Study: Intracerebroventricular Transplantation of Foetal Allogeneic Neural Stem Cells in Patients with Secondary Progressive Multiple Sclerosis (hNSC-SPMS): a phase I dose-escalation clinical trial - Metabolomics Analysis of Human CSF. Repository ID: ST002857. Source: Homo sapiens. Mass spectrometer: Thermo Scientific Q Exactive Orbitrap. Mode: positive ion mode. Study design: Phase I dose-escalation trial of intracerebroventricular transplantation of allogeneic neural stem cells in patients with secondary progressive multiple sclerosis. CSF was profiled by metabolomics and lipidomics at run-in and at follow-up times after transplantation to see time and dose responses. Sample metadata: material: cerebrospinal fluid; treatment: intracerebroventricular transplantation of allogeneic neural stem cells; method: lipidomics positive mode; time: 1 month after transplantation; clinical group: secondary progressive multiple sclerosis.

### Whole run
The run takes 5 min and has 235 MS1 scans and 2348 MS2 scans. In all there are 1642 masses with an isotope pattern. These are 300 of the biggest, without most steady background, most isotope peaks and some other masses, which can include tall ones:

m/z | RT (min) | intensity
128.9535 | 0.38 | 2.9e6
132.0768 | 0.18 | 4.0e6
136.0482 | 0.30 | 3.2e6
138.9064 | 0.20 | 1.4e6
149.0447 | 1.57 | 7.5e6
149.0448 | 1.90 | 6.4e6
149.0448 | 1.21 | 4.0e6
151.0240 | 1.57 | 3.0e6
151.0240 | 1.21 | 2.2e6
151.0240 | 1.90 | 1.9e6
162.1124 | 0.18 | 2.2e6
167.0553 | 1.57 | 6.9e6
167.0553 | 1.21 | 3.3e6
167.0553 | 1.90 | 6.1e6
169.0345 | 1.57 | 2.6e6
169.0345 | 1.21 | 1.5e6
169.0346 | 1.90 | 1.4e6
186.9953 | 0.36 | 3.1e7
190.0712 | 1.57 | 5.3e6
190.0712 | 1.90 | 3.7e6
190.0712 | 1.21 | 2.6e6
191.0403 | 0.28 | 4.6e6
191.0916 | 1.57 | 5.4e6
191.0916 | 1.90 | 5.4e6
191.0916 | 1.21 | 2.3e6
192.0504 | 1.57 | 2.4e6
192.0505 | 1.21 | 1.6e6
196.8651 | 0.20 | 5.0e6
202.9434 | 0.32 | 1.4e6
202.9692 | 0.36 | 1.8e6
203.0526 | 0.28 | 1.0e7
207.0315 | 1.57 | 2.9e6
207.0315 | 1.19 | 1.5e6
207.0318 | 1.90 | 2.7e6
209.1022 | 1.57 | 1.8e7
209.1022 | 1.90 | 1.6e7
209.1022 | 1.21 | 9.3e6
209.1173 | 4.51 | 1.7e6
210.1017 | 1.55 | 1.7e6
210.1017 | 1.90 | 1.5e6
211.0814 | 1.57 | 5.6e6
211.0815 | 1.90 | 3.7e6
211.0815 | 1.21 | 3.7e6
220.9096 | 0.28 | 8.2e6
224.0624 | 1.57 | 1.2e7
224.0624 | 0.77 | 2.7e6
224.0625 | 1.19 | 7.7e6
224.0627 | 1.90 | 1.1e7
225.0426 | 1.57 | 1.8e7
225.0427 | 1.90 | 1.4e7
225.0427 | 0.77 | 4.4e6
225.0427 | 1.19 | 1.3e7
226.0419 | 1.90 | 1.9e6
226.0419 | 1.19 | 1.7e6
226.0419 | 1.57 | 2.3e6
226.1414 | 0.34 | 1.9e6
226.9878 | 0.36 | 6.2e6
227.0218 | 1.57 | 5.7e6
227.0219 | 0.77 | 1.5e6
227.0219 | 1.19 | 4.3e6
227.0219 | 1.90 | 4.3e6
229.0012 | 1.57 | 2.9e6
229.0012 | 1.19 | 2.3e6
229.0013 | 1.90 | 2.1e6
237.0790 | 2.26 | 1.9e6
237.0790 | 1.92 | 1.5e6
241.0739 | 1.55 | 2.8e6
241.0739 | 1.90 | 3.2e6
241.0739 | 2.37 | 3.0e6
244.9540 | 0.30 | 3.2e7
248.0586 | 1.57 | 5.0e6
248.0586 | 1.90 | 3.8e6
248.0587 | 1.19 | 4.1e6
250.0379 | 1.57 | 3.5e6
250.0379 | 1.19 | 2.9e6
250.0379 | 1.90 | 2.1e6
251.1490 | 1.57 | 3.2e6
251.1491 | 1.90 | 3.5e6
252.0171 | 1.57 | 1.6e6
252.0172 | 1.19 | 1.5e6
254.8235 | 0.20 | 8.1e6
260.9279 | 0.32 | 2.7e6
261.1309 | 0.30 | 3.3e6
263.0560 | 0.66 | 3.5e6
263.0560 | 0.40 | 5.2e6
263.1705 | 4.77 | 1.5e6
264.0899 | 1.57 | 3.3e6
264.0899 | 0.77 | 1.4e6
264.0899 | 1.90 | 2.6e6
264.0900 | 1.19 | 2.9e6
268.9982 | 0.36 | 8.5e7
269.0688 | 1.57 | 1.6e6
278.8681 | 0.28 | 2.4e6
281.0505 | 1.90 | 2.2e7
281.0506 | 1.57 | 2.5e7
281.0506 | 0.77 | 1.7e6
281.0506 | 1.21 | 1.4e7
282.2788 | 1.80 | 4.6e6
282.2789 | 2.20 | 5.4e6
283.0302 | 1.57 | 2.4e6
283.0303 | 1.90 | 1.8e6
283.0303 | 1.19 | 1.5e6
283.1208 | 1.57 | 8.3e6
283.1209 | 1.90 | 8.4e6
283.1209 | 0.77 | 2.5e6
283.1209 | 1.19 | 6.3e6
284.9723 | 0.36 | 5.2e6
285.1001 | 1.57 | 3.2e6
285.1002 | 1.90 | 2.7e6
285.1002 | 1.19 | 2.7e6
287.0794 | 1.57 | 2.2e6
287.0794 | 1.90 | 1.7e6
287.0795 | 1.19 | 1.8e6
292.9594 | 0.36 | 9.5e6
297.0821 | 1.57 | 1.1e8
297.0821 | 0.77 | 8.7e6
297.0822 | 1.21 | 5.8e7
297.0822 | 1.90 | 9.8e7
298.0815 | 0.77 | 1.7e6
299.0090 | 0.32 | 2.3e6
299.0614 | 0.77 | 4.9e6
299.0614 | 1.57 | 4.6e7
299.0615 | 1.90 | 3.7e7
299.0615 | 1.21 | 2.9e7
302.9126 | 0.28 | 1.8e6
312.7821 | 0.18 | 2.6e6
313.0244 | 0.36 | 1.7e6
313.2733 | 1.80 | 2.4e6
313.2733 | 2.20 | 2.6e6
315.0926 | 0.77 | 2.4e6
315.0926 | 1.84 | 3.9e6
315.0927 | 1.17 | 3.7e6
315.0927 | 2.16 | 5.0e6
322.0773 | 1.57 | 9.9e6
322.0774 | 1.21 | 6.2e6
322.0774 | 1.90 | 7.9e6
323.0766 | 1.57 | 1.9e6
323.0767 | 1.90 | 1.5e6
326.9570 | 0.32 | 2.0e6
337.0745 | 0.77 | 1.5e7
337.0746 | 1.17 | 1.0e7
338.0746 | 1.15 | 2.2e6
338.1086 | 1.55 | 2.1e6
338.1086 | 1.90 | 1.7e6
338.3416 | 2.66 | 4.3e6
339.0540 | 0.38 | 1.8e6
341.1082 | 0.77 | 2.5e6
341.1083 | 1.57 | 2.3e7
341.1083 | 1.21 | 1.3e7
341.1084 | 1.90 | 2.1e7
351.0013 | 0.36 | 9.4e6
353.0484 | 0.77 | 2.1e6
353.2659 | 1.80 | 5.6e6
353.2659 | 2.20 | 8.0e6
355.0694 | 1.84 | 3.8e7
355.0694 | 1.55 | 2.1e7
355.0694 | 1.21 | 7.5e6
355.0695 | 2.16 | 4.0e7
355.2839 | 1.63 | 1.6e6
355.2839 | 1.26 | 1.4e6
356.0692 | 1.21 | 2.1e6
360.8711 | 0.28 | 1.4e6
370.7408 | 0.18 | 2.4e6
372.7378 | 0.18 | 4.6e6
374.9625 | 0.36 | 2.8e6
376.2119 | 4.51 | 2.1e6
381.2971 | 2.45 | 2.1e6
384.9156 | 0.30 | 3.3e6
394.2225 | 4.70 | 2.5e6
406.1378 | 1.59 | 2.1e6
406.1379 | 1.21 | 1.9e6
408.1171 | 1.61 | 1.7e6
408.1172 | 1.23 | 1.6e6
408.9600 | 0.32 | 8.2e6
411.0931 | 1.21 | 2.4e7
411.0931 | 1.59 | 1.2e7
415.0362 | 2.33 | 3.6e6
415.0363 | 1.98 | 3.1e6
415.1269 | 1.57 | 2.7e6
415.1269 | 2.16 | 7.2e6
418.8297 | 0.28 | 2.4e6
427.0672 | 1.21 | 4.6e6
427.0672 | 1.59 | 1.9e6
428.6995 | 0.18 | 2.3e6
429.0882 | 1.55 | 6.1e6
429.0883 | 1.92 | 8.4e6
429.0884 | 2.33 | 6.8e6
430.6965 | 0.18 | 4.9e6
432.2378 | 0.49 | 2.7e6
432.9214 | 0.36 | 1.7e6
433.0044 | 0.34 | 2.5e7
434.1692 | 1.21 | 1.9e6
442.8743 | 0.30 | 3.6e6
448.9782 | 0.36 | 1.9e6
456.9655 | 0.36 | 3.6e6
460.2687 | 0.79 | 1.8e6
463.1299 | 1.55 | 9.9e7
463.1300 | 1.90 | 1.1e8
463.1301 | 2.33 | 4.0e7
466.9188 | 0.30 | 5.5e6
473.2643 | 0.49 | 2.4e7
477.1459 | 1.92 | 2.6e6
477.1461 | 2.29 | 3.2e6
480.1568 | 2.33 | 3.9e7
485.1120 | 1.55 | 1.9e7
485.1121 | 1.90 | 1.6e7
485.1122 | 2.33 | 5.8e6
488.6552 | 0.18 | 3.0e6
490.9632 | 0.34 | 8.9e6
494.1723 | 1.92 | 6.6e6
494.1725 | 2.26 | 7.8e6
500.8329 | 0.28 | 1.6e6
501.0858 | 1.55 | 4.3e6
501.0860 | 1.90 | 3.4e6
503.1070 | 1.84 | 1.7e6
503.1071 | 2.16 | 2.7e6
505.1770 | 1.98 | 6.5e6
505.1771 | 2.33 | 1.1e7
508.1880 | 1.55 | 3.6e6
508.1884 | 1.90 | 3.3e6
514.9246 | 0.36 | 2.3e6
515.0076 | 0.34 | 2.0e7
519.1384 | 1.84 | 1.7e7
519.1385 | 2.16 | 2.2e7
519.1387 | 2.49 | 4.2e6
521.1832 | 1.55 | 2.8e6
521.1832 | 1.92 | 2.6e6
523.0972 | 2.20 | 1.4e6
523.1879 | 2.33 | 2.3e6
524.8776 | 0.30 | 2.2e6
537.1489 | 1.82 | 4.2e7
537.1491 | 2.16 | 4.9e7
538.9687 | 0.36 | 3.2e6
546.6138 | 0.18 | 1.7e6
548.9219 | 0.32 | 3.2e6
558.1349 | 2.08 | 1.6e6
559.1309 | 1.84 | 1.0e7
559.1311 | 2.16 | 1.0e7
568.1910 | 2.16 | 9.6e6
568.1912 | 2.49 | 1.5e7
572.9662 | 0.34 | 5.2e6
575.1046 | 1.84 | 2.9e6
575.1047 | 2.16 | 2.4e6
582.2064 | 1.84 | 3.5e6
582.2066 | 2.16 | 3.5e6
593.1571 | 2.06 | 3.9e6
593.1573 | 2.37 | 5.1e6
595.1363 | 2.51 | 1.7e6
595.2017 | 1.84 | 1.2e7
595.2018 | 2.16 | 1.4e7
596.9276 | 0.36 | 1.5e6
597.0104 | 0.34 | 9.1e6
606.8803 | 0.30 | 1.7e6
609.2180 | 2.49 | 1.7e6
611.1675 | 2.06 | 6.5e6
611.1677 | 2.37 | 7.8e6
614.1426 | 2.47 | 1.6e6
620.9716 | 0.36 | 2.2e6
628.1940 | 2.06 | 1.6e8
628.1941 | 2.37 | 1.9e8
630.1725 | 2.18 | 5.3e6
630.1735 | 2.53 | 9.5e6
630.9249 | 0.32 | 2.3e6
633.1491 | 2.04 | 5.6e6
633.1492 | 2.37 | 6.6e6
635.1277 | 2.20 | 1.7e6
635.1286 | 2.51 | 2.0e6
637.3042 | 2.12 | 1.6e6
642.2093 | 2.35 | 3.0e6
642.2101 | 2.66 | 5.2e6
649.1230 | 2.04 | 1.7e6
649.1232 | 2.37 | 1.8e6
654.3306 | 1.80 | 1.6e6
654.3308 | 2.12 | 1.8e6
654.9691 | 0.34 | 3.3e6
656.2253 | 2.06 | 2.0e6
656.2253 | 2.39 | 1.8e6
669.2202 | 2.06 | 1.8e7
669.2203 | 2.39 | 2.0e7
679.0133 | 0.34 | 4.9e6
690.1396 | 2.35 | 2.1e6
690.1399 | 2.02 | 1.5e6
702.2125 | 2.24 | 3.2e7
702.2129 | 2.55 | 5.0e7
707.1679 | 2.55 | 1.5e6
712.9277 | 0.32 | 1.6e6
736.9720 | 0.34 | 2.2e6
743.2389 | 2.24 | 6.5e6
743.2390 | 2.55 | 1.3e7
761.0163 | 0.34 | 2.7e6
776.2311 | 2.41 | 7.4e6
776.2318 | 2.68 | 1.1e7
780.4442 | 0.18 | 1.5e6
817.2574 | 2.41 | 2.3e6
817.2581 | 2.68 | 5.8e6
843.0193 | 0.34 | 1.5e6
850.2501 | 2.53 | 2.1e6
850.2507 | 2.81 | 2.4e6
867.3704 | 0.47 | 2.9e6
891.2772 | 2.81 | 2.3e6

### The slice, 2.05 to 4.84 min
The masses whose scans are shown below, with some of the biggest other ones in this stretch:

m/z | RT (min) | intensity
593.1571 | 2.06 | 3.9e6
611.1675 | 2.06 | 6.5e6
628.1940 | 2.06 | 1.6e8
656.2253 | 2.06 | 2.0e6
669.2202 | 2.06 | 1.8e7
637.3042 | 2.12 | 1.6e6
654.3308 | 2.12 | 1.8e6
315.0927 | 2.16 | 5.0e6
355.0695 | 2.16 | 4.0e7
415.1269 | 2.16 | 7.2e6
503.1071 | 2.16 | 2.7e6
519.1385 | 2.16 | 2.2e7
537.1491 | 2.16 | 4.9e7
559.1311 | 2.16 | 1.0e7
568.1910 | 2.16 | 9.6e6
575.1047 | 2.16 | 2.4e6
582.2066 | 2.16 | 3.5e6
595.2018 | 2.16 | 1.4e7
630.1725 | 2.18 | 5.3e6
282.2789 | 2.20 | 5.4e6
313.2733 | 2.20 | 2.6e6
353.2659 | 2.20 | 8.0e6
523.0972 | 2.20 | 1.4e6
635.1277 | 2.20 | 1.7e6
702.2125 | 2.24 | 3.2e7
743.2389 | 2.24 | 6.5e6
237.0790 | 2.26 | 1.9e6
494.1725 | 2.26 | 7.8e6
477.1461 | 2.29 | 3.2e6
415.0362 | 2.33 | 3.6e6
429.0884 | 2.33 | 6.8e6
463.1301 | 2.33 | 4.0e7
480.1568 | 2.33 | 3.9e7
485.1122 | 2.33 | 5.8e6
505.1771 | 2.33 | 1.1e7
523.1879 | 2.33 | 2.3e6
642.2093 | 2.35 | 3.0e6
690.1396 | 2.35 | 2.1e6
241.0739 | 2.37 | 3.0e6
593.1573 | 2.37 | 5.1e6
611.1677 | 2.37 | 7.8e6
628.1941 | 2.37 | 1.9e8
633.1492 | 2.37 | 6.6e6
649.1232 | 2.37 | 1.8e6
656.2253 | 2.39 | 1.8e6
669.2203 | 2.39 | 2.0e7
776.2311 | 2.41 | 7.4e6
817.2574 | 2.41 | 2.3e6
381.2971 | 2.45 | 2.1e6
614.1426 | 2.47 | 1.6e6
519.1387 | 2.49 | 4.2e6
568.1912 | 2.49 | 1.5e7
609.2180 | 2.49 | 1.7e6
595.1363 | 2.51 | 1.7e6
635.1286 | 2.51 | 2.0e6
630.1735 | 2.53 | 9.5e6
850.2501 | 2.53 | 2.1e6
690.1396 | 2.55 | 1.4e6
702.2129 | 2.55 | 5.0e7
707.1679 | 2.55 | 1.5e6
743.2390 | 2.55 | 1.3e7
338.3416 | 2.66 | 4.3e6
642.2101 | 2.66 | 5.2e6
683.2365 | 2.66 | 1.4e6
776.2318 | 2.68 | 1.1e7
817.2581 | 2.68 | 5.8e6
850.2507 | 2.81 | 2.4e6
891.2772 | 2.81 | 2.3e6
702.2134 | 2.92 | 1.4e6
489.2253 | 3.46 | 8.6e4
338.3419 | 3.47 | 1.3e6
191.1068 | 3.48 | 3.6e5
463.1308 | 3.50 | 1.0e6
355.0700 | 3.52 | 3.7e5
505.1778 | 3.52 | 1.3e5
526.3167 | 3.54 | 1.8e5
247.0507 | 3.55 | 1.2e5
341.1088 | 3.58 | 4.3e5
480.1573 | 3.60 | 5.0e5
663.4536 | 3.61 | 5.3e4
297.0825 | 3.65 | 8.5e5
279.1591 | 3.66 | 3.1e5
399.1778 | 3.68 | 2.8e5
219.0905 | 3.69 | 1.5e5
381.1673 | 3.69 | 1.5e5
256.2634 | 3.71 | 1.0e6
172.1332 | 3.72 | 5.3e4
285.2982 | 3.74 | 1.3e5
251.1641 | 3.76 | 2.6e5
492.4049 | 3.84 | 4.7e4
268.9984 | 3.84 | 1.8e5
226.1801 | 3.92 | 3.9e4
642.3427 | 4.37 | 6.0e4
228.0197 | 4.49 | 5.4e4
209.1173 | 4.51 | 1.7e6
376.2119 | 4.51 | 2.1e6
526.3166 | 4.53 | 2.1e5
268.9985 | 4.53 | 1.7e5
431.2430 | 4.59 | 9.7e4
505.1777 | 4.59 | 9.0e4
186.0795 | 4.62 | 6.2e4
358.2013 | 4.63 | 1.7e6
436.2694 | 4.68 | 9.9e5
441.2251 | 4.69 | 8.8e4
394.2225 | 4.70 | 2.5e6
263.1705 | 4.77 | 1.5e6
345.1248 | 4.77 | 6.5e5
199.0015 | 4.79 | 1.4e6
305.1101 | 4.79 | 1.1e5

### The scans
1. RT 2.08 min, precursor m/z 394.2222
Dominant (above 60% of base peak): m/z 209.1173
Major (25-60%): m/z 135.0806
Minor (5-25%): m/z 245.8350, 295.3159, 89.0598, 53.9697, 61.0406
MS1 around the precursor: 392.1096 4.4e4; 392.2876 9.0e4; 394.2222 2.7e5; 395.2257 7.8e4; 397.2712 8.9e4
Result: Likely Bisphenol A bis(2,3-dihydroxypropyl) ether, CC(C)(c1ccc(OCC(O)CO)cc1)c1ccc(OCC(O)CO)cc1 or a close isomer (C21H28O6, [M+NH4]+). Estimated probability 0.89. Class: Benzene and substituted derivatives.
Ranked candidates for C21H28O6 [M+NH4]+: Bisphenol A bis(2,3-dihydroxypropyl) ether, CC(C)(c1ccc(OCC(O)CO)cc1)c1ccc(OCC(O)CO)cc1, p=0.46 | other, p=0.54
Annotated peaks: 209.1173 = C12H17O3+ | 135.0806 = C9H11O+

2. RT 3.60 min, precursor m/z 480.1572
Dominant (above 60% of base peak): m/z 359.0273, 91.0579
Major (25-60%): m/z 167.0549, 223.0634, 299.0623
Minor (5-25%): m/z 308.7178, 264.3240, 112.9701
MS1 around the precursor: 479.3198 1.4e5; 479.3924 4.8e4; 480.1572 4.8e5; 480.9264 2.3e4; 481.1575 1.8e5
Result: Reads as siloxane background ion. Estimated probability 0.95.

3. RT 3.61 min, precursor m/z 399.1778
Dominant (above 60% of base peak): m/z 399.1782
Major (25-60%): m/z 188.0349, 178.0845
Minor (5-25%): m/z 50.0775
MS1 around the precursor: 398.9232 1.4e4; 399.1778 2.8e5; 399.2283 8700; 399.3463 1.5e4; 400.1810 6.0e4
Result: Ion formula C21H28NaO6+; adduct and structure open. Another ion of the same compound would help confirm this.

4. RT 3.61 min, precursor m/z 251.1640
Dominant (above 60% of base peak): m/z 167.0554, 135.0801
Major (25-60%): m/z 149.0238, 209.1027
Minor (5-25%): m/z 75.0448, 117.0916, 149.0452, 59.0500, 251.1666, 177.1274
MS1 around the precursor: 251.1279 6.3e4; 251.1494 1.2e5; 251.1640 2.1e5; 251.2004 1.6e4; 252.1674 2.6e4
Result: Best ion formula, uncertain: C15H23O3+. Possibly formed in the source. Some main peaks are unassigned, so the spectrum may be mixed. The spectrum may be mixed.

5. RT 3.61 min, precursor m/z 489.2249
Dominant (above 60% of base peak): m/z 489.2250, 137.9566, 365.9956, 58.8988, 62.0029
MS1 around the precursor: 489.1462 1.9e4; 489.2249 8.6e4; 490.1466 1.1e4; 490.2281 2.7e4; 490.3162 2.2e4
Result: Ion formula C28H34NaO6+; adduct and structure open. Another ion of the same compound would help confirm this. Some main peaks are unassigned, so the spectrum may be mixed.

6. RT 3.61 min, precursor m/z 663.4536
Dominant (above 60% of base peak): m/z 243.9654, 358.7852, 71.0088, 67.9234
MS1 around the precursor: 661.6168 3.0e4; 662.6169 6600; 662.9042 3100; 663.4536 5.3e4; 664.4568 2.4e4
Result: Best ion formula, uncertain: C42H64O4P+. This scan alone may not settle the call. Some main peaks are unassigned, so the spectrum may be mixed.

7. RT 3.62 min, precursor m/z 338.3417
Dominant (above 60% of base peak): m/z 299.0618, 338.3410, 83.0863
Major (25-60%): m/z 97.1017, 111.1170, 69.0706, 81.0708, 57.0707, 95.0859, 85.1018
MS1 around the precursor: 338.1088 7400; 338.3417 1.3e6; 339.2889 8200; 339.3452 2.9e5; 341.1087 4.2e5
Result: Ion formula C22H44NO+; adduct and structure open. Estimated probability 1.00. Class: Fatty Acyls.
Annotated peaks: 338.3410 = precursor | 111.1170 = C8H15+ | 97.1017 = C7H13+ | 95.0859 = C7H11+ | 85.1018 = C6H13+ | 83.0863 = C6H11+ | 81.0708 = C6H9+ | 69.0706 = C5H9+ | 57.0707 = C4H9+

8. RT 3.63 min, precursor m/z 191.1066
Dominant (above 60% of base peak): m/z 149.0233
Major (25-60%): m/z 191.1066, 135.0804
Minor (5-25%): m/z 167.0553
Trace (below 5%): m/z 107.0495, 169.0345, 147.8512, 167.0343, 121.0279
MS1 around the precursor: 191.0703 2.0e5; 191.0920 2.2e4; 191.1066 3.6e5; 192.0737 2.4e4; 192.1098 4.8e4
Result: Ion formula C12H15O2+; adduct and structure open. Another ion of the same compound would help confirm this. Some main peaks are unassigned, so the spectrum may be mixed.

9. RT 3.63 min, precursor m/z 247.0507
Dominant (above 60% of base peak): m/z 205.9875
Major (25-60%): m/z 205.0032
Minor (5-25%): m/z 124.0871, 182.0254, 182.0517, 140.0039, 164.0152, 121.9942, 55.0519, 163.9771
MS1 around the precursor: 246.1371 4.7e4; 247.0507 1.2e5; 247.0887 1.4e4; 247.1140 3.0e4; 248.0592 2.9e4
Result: Reads as inorganic or metal-containing ion. This scan alone may not settle the call. Estimated probability 0.78.

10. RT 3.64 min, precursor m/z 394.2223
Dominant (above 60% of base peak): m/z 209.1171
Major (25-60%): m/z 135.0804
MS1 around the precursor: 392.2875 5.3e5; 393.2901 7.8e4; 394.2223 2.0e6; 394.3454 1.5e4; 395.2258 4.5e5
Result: Likely Bisphenol A bis(2,3-dihydroxypropyl) ether, CC(C)(c1ccc(OCC(O)CO)cc1)c1ccc(OCC(O)CO)cc1 (C21H28O6, [M+NH4]+). Estimated probability 0.85. Class: Benzene and substituted derivatives.
Ranked candidates for C21H28O6 [M+NH4]+: Bisphenol A bis(2,3-dihydroxypropyl) ether, CC(C)(c1ccc(OCC(O)CO)cc1)c1ccc(OCC(O)CO)cc1, p=0.85 | other, p=0.15
Annotated peaks: 209.1171 = C12H17O3+ (piece *C(C)(C)c1ccc(OCC(O)CO)cc1) | 135.0804 = C9H11O+

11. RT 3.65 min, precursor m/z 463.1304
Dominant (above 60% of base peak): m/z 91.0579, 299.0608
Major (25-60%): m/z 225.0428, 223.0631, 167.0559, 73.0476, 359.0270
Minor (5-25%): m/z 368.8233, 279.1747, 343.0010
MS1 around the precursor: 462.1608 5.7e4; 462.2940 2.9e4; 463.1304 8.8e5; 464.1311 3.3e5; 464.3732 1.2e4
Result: Reads as siloxane background ion. Estimated probability 0.90.

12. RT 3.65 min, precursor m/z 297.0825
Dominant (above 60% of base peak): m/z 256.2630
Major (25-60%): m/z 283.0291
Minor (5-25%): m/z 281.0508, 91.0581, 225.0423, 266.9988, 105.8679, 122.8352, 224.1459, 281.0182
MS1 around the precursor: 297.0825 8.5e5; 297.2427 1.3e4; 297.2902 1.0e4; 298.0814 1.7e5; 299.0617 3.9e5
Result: Reads as metal adduct ion. Estimated probability 0.76.

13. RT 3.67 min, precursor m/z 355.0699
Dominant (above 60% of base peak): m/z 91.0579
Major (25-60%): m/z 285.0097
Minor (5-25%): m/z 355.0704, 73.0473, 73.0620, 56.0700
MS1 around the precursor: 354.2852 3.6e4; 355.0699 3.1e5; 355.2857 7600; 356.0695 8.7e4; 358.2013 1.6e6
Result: Reads as siloxane background ion. This scan alone may not settle the call. Estimated probability 0.93.

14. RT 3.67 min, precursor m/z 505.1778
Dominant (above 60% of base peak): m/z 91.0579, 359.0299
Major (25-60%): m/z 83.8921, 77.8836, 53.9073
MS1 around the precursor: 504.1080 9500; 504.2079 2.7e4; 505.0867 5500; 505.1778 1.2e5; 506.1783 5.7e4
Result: Reads as siloxane background ion. This scan alone may not settle the call. Estimated probability 0.93.

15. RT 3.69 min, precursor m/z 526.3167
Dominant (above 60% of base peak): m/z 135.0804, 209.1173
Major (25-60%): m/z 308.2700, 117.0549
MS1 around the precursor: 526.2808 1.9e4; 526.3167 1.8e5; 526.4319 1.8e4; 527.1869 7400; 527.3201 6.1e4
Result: Ion C31H44NO6+, likely [M+NH4]+ of C31H40O6; structure open. This scan alone may not settle the call. Estimated probability 0.87.
Ranked candidates for C31H40O6 [M+NH4]+: CC(C)OCC(O)COc1ccc(C(C)(C)c2ccc(OCC(O)COCc3ccccc3)cc2)cc1 (in silico), p=0.17 | other, p=0.83
Annotated peaks: 209.1173 = C12H17O3+ | 135.0804 = C9H11O+ | 117.0549 = C5H9O3+

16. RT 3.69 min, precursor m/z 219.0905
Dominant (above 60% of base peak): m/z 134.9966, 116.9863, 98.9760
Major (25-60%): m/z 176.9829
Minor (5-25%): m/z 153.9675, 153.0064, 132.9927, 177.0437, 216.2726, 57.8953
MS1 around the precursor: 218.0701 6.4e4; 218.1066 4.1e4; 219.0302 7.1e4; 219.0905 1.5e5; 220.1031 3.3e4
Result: Reads as calcium adduct ion (CaC8H19O4+). Estimated probability 0.91. The spectrum may be mixed.

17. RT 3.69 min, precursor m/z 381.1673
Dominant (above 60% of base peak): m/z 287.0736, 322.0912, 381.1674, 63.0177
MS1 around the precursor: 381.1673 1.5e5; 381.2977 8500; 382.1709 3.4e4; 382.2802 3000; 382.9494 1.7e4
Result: Ion formula C21H26NaO5+; adduct and structure open. Another ion of the same compound would help confirm this. Some main peaks are unassigned, so the spectrum may be mixed.

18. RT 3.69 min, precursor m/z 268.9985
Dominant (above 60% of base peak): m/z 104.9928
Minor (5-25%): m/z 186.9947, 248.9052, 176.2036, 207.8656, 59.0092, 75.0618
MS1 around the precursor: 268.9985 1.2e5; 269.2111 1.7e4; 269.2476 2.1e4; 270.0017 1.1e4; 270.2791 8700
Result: Reads as salt cluster ion (C6H9O6Na4+). This scan alone may not settle the call. Estimated probability 0.95.

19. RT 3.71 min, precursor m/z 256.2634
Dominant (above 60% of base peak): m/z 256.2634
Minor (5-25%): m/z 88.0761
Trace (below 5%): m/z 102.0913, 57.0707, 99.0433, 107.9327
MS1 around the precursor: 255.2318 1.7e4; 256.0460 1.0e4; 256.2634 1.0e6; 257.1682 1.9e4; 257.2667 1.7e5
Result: Ion C16H34NO+, likely [M+H]+ of C16H33NO; structure open. Estimated probability 0.80.
Annotated peaks: 256.2634 = precursor | 102.0913 = C5H12NO+ | 88.0761 = C4H10NO+ | 57.0707 = C4H9+

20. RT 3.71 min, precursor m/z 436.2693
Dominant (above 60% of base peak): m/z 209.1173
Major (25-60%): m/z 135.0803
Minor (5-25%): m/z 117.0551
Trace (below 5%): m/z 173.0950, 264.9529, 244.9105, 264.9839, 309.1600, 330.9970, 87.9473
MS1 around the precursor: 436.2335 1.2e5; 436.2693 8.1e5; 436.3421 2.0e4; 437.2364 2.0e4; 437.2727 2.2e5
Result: Likely CC(C)OCC(O)COc1ccc(C(C)(C)c2ccc(OCC(O)CO)cc2)cc1 (C24H34O6, [M+NH4]+). Estimated probability 0.78. Class: Benzene and substituted derivatives.
Ranked candidates for C24H34O6 [M+NH4]+: CC(C)OCC(O)COc1ccc(C(C)(C)c2ccc(OCC(O)CO)cc2)cc1, p=0.78 | other, p=0.22
Annotated peaks: 209.1173 = C12H17O3+ | 135.0803 = C9H11O+ | 117.0551 = C5H9O3+

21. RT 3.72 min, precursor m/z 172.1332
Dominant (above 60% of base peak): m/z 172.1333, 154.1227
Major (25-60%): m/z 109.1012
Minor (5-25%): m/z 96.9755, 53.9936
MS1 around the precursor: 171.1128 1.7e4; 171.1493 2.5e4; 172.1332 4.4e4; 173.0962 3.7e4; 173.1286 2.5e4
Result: Ion C9H18NO2+, likely [M+H]+ of C9H17NO2; structure open. Estimated probability 0.83.
Ranked candidates for C9H17NO2 [M+H]+: gabapentin, NCC1(CC(=O)O)CCCCC1, p=0.43 | 3-[(2S)-3-hydroxy-2-methylpropyl]-5-methylpyrrolidin-2-one, CC(CO)CC1CC(C)NC1=O, p=0.04 | other, p=0.53
Annotated peaks: 172.1333 = precursor | 154.1227 = C9H16NO+ | 109.1012 = C8H13+

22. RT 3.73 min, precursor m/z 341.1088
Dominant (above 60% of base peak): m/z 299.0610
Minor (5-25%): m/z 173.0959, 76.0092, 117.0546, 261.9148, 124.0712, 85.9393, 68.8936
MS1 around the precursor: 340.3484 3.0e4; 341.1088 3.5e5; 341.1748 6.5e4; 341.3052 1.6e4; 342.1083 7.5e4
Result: Reads as siloxane background ion. This scan alone may not settle the call. Estimated probability 0.93.

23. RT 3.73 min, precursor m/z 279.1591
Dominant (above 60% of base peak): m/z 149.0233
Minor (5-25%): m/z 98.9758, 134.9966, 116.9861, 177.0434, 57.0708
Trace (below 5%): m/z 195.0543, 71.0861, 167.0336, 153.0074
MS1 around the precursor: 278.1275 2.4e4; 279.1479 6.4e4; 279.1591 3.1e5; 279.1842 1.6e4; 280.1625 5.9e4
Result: Tentatively MEHP, CCCCC(CC)COC(=O)c1ccccc1C(=O)O (C16H22O4, [M+H]+). Estimated probability 0.55. Class: Benzene and substituted derivatives.
Ranked candidates for C16H22O4 [M+H]+: MEHP, CCCCC(CC)COC(=O)c1ccccc1C(=O)O, p=0.55 | Dibutyl phthalate, CCCCOC(=O)c1ccccc1C(=O)OCCCC, p=0.08 | Octyl hydrogen phthalate, CCCCCCCCOC(=O)c1ccccc1C(=O)O, p=0.06 | Diisobutyl phthalate, CC(C)COC(=O)c1ccccc1C(=O)OCC(C)C, p=0.04 | other, p=0.27
Annotated peaks: 149.0233 = C8H5O3+ | 71.0861 = C5H11+ | 57.0708 = C4H9+

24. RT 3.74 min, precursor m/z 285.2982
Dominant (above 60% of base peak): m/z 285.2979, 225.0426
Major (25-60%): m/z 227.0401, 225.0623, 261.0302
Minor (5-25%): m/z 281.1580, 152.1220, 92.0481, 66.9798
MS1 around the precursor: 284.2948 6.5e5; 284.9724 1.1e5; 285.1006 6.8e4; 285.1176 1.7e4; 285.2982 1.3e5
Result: Reads as siloxane background ion. Estimated probability 0.95. The spectrum may be mixed.

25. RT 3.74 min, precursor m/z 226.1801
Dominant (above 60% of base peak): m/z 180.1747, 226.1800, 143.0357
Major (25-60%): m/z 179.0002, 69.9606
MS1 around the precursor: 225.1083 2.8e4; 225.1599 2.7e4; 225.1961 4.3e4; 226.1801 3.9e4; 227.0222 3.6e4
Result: Best ion formula, uncertain: C13H24NO2+. The spectrum may be mixed.

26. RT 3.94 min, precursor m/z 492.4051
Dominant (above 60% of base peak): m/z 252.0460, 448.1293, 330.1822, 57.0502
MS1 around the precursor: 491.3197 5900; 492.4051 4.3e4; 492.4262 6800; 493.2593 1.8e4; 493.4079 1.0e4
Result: Best ion formula, uncertain: C30H54NO4+. Some main peaks are unassigned, so the spectrum may be mixed.

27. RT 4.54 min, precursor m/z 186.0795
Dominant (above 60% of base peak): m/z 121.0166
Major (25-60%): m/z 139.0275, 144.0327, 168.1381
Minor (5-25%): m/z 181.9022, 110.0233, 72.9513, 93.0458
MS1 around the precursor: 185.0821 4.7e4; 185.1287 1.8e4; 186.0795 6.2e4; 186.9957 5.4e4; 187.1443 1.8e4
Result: Losses from the precursor: C3H6 to 144.0327. No confident formula. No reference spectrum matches.

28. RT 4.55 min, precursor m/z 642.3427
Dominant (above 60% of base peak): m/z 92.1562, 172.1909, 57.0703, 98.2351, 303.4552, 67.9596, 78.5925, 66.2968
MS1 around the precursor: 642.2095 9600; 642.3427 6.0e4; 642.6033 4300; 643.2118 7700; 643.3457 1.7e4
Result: Best ion formula, uncertain: C39H48NO7+. This scan alone may not settle the call. Some main peaks are unassigned, so the spectrum may be mixed.

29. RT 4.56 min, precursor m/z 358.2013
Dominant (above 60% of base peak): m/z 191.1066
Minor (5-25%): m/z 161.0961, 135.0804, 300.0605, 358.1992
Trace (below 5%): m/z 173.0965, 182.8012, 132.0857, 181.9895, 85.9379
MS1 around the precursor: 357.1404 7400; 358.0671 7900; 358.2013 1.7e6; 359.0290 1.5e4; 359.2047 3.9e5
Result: Likely Bisphenol A diglycidyl ether, CC(C)(c1ccc(OCC2CO2)cc1)c1ccc(OCC2CO2)cc1 (C21H24O4, [M+NH4]+). Estimated probability 0.88. Class: Benzene and substituted derivatives.
Ranked candidates for C21H24O4 [M+NH4]+: Bisphenol A diglycidyl ether, CC(C)(c1ccc(OCC2CO2)cc1)c1ccc(OCC2CO2)cc1, p=0.88 | other, p=0.12
Annotated peaks: 358.1992 = precursor | 191.1066 = C12H15O2+ (piece *C(C)(C)c1ccc(OCC2CO2)cc1) | 173.0965 = C12H13O+ | 161.0961 = C11H13O+ | 135.0804 = C9H11O+

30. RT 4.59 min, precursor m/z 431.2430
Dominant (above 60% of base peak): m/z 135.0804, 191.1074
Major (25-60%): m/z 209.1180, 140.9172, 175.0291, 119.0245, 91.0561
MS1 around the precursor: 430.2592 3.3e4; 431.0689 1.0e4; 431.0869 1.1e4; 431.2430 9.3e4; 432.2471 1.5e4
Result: Ion C25H35O6+, likely [M+H]+ of C25H34O6; structure open. Estimated probability 0.73. Class: Benzene and substituted derivatives.
Annotated peaks: 209.1180 = C12H17O3+ | 191.1074 = C12H15O2+ | 135.0804 = C9H11O+

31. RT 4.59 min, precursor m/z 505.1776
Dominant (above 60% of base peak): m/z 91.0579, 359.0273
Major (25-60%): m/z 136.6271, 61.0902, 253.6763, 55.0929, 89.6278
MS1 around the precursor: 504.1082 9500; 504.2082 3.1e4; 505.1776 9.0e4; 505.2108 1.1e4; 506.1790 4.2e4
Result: Reads as siloxane background ion. This scan alone may not settle the call. Estimated probability 0.93.

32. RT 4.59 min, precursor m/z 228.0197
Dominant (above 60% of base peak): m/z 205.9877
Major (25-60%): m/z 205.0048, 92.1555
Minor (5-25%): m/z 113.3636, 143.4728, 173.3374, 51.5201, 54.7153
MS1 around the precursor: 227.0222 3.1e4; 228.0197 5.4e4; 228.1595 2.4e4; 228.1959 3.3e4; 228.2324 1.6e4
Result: Reads as inorganic or metal-containing ion. This scan alone may not settle the call. Estimated probability 0.78. The spectrum may be mixed.

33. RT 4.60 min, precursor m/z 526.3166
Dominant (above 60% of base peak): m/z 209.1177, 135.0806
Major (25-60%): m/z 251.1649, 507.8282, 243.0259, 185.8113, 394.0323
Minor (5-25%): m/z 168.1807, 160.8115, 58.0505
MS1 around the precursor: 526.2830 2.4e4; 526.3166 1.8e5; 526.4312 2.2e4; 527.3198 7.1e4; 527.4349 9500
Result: Ion formula C31H44NO6+; adduct and structure open. This scan alone may not settle the call. Some main peaks are unassigned, so the spectrum may be mixed.

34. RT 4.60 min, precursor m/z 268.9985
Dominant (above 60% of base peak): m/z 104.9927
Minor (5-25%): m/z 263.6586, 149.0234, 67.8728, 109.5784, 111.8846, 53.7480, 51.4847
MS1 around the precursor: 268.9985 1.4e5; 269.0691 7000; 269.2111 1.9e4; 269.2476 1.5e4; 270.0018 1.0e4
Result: Reads as salt cluster ion (C6H9O6Na4+). This scan alone may not settle the call. Estimated probability 0.95.

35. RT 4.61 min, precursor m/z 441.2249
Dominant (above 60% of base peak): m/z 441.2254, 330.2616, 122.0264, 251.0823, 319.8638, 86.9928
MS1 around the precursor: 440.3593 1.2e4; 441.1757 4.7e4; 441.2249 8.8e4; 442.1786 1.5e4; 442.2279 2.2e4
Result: Ion formula C24H34NaO6+; adduct and structure open. Another ion of the same compound would help confirm this. Some main peaks are unassigned, so the spectrum may be mixed.

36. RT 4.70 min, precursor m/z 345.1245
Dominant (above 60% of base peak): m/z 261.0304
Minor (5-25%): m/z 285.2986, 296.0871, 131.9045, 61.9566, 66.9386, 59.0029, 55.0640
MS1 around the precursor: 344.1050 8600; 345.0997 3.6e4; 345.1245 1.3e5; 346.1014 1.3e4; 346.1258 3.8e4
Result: Candidate ion formulas, none certain: C18H18FN2O4+ 0.34. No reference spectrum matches.

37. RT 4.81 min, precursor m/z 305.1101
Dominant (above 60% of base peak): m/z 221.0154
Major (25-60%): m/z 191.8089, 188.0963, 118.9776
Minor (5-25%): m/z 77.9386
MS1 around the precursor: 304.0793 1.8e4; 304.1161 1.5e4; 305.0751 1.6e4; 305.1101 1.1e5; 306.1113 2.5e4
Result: Candidate ion formulas, none certain: C16H15F2N2O2+ 0.14. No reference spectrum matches.

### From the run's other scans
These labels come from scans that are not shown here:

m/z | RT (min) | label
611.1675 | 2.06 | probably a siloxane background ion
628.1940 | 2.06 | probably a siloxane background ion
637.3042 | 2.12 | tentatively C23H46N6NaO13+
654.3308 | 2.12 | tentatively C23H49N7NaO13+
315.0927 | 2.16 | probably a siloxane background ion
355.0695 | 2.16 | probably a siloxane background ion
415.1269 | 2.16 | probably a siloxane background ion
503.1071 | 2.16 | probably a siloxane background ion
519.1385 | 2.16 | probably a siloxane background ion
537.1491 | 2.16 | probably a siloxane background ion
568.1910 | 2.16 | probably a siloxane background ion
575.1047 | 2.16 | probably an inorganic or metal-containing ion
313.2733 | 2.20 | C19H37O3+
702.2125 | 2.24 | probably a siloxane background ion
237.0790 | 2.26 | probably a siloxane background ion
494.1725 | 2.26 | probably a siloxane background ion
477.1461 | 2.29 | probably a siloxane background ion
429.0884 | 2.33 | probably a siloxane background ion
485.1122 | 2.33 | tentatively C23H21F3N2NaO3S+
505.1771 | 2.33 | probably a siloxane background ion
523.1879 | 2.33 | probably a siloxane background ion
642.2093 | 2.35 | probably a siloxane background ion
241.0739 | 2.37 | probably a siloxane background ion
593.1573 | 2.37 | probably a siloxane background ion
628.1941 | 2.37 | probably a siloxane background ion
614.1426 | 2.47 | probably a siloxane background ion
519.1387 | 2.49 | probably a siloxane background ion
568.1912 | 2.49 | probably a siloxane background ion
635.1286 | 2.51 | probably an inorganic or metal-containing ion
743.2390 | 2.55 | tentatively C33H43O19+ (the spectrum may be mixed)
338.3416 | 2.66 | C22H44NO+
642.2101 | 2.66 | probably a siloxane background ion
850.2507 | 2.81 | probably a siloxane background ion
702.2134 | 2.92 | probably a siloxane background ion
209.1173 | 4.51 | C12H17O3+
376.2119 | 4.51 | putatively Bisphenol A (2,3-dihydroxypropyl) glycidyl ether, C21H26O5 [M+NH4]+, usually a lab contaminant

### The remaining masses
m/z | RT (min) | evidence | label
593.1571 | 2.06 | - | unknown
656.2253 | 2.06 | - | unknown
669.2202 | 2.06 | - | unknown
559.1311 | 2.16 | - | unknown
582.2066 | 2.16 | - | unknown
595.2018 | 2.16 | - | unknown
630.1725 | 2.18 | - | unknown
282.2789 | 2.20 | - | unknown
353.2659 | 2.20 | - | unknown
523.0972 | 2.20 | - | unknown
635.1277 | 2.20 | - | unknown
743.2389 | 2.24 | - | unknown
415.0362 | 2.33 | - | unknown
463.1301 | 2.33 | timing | probably [M+H]+ of the molecule that gives 485.1122 (tentatively C23H21F3N2O3S)
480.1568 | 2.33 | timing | probably [M+NH4]+ of the molecule that gives 485.1122 (tentatively C23H21F3N2O3S)
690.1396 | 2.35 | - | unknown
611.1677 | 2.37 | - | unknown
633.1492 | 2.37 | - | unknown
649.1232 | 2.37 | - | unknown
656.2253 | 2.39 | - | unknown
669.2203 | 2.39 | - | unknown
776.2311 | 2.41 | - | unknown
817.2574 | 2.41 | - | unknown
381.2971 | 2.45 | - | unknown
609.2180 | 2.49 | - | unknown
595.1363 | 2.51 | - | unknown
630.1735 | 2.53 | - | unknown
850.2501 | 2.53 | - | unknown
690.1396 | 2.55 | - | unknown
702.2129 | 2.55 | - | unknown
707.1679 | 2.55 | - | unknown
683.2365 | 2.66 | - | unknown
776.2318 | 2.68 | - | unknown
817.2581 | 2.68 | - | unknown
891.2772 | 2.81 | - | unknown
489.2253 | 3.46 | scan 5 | probably C28H34NaO6+ (the spectrum may be mixed)
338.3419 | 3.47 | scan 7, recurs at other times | C22H44NO+ (perhaps background, or a peak's tail)
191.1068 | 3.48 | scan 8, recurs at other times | probably C12H15O2+ (the spectrum may be mixed) (perhaps background, or a peak's tail)
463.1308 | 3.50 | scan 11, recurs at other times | probably a siloxane background ion (perhaps background, or a peak's tail)
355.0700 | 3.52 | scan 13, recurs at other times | probably a siloxane background ion (perhaps background, or a peak's tail)
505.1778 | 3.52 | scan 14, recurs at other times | probably a siloxane background ion (perhaps background, or a peak's tail)
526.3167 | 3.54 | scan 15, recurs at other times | probably C31H40O6 [M+NH4]+ (perhaps background, or a peak's tail)
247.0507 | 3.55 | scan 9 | probably an inorganic or metal-containing ion
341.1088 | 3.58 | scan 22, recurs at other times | probably a siloxane background ion (perhaps background, or a peak's tail)
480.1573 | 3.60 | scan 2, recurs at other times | probably a siloxane background ion (perhaps background, or a peak's tail)
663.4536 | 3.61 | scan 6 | tentatively C42H64O4P+ (the spectrum may be mixed)
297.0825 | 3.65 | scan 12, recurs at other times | probably a metal adduct ion (perhaps background, or a peak's tail)
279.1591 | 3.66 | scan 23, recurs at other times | tentatively MEHP, C16H22O4 [M+H]+, usually a lab contaminant (perhaps background, or a peak's tail)
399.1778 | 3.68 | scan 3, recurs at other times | probably C21H28NaO6+ (perhaps background, or a peak's tail)
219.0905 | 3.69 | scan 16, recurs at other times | probably a calcium adduct ion (perhaps background, or a peak's tail)
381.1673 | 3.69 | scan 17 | probably C21H26NaO5+ (the spectrum may be mixed)
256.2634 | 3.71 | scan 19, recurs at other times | probably C16H33NO [M+H]+ (perhaps background, or a peak's tail)
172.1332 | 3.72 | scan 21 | probably C9H17NO2 [M+H]+
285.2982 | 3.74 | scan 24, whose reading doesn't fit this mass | unknown
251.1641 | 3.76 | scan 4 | tentatively C15H23O3+ (the spectrum may be mixed)
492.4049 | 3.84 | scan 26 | tentatively C30H54NO4+ (the spectrum may be mixed)
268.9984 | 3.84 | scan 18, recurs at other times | probably a salt cluster ion (perhaps background, or a peak's tail)
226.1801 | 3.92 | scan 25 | tentatively C13H24NO2+ (the spectrum may be mixed)
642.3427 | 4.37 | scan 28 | tentatively C39H48NO7+ (the spectrum may be mixed)
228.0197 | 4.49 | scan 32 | probably an inorganic or metal-containing ion
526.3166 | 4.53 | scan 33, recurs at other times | probably C31H44NO6+ (the spectrum may be mixed) (perhaps background, or a peak's tail)
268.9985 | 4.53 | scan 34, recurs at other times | probably a salt cluster ion (perhaps background, or a peak's tail)
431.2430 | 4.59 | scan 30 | probably C25H34O6 [M+H]+
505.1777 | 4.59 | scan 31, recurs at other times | probably a siloxane background ion (perhaps background, or a peak's tail)
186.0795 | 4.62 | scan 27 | unknown
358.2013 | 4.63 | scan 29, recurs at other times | likely Bisphenol A diglycidyl ether, C21H24O4 [M+NH4]+, usually a lab contaminant (perhaps background, or a peak's tail)
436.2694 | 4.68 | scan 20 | likely CC(C)OCC(O)COc1ccc(C(C)(C)c2ccc(OCC(O)CO)cc2)cc1, C24H34O6 [M+NH4]+, usually a lab contaminant
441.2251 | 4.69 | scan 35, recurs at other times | probably C24H34NaO6+ (the spectrum may be mixed) (perhaps background, or a peak's tail)
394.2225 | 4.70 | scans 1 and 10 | likely Bisphenol A bis(2,3-dihydroxypropyl) ether or an isomer, C21H28O6 [M+NH4]+, usually a lab contaminant
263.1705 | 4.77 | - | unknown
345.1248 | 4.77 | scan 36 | unknown
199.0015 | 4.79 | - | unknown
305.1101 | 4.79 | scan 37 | unknown

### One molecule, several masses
- At 2.33 min, 3 masses probably come from one molecule, C23H21F3N2O3S: 485.1122 [M+Na]+, 463.1301 [M+H]+ and 480.1568 [M+NH4]+.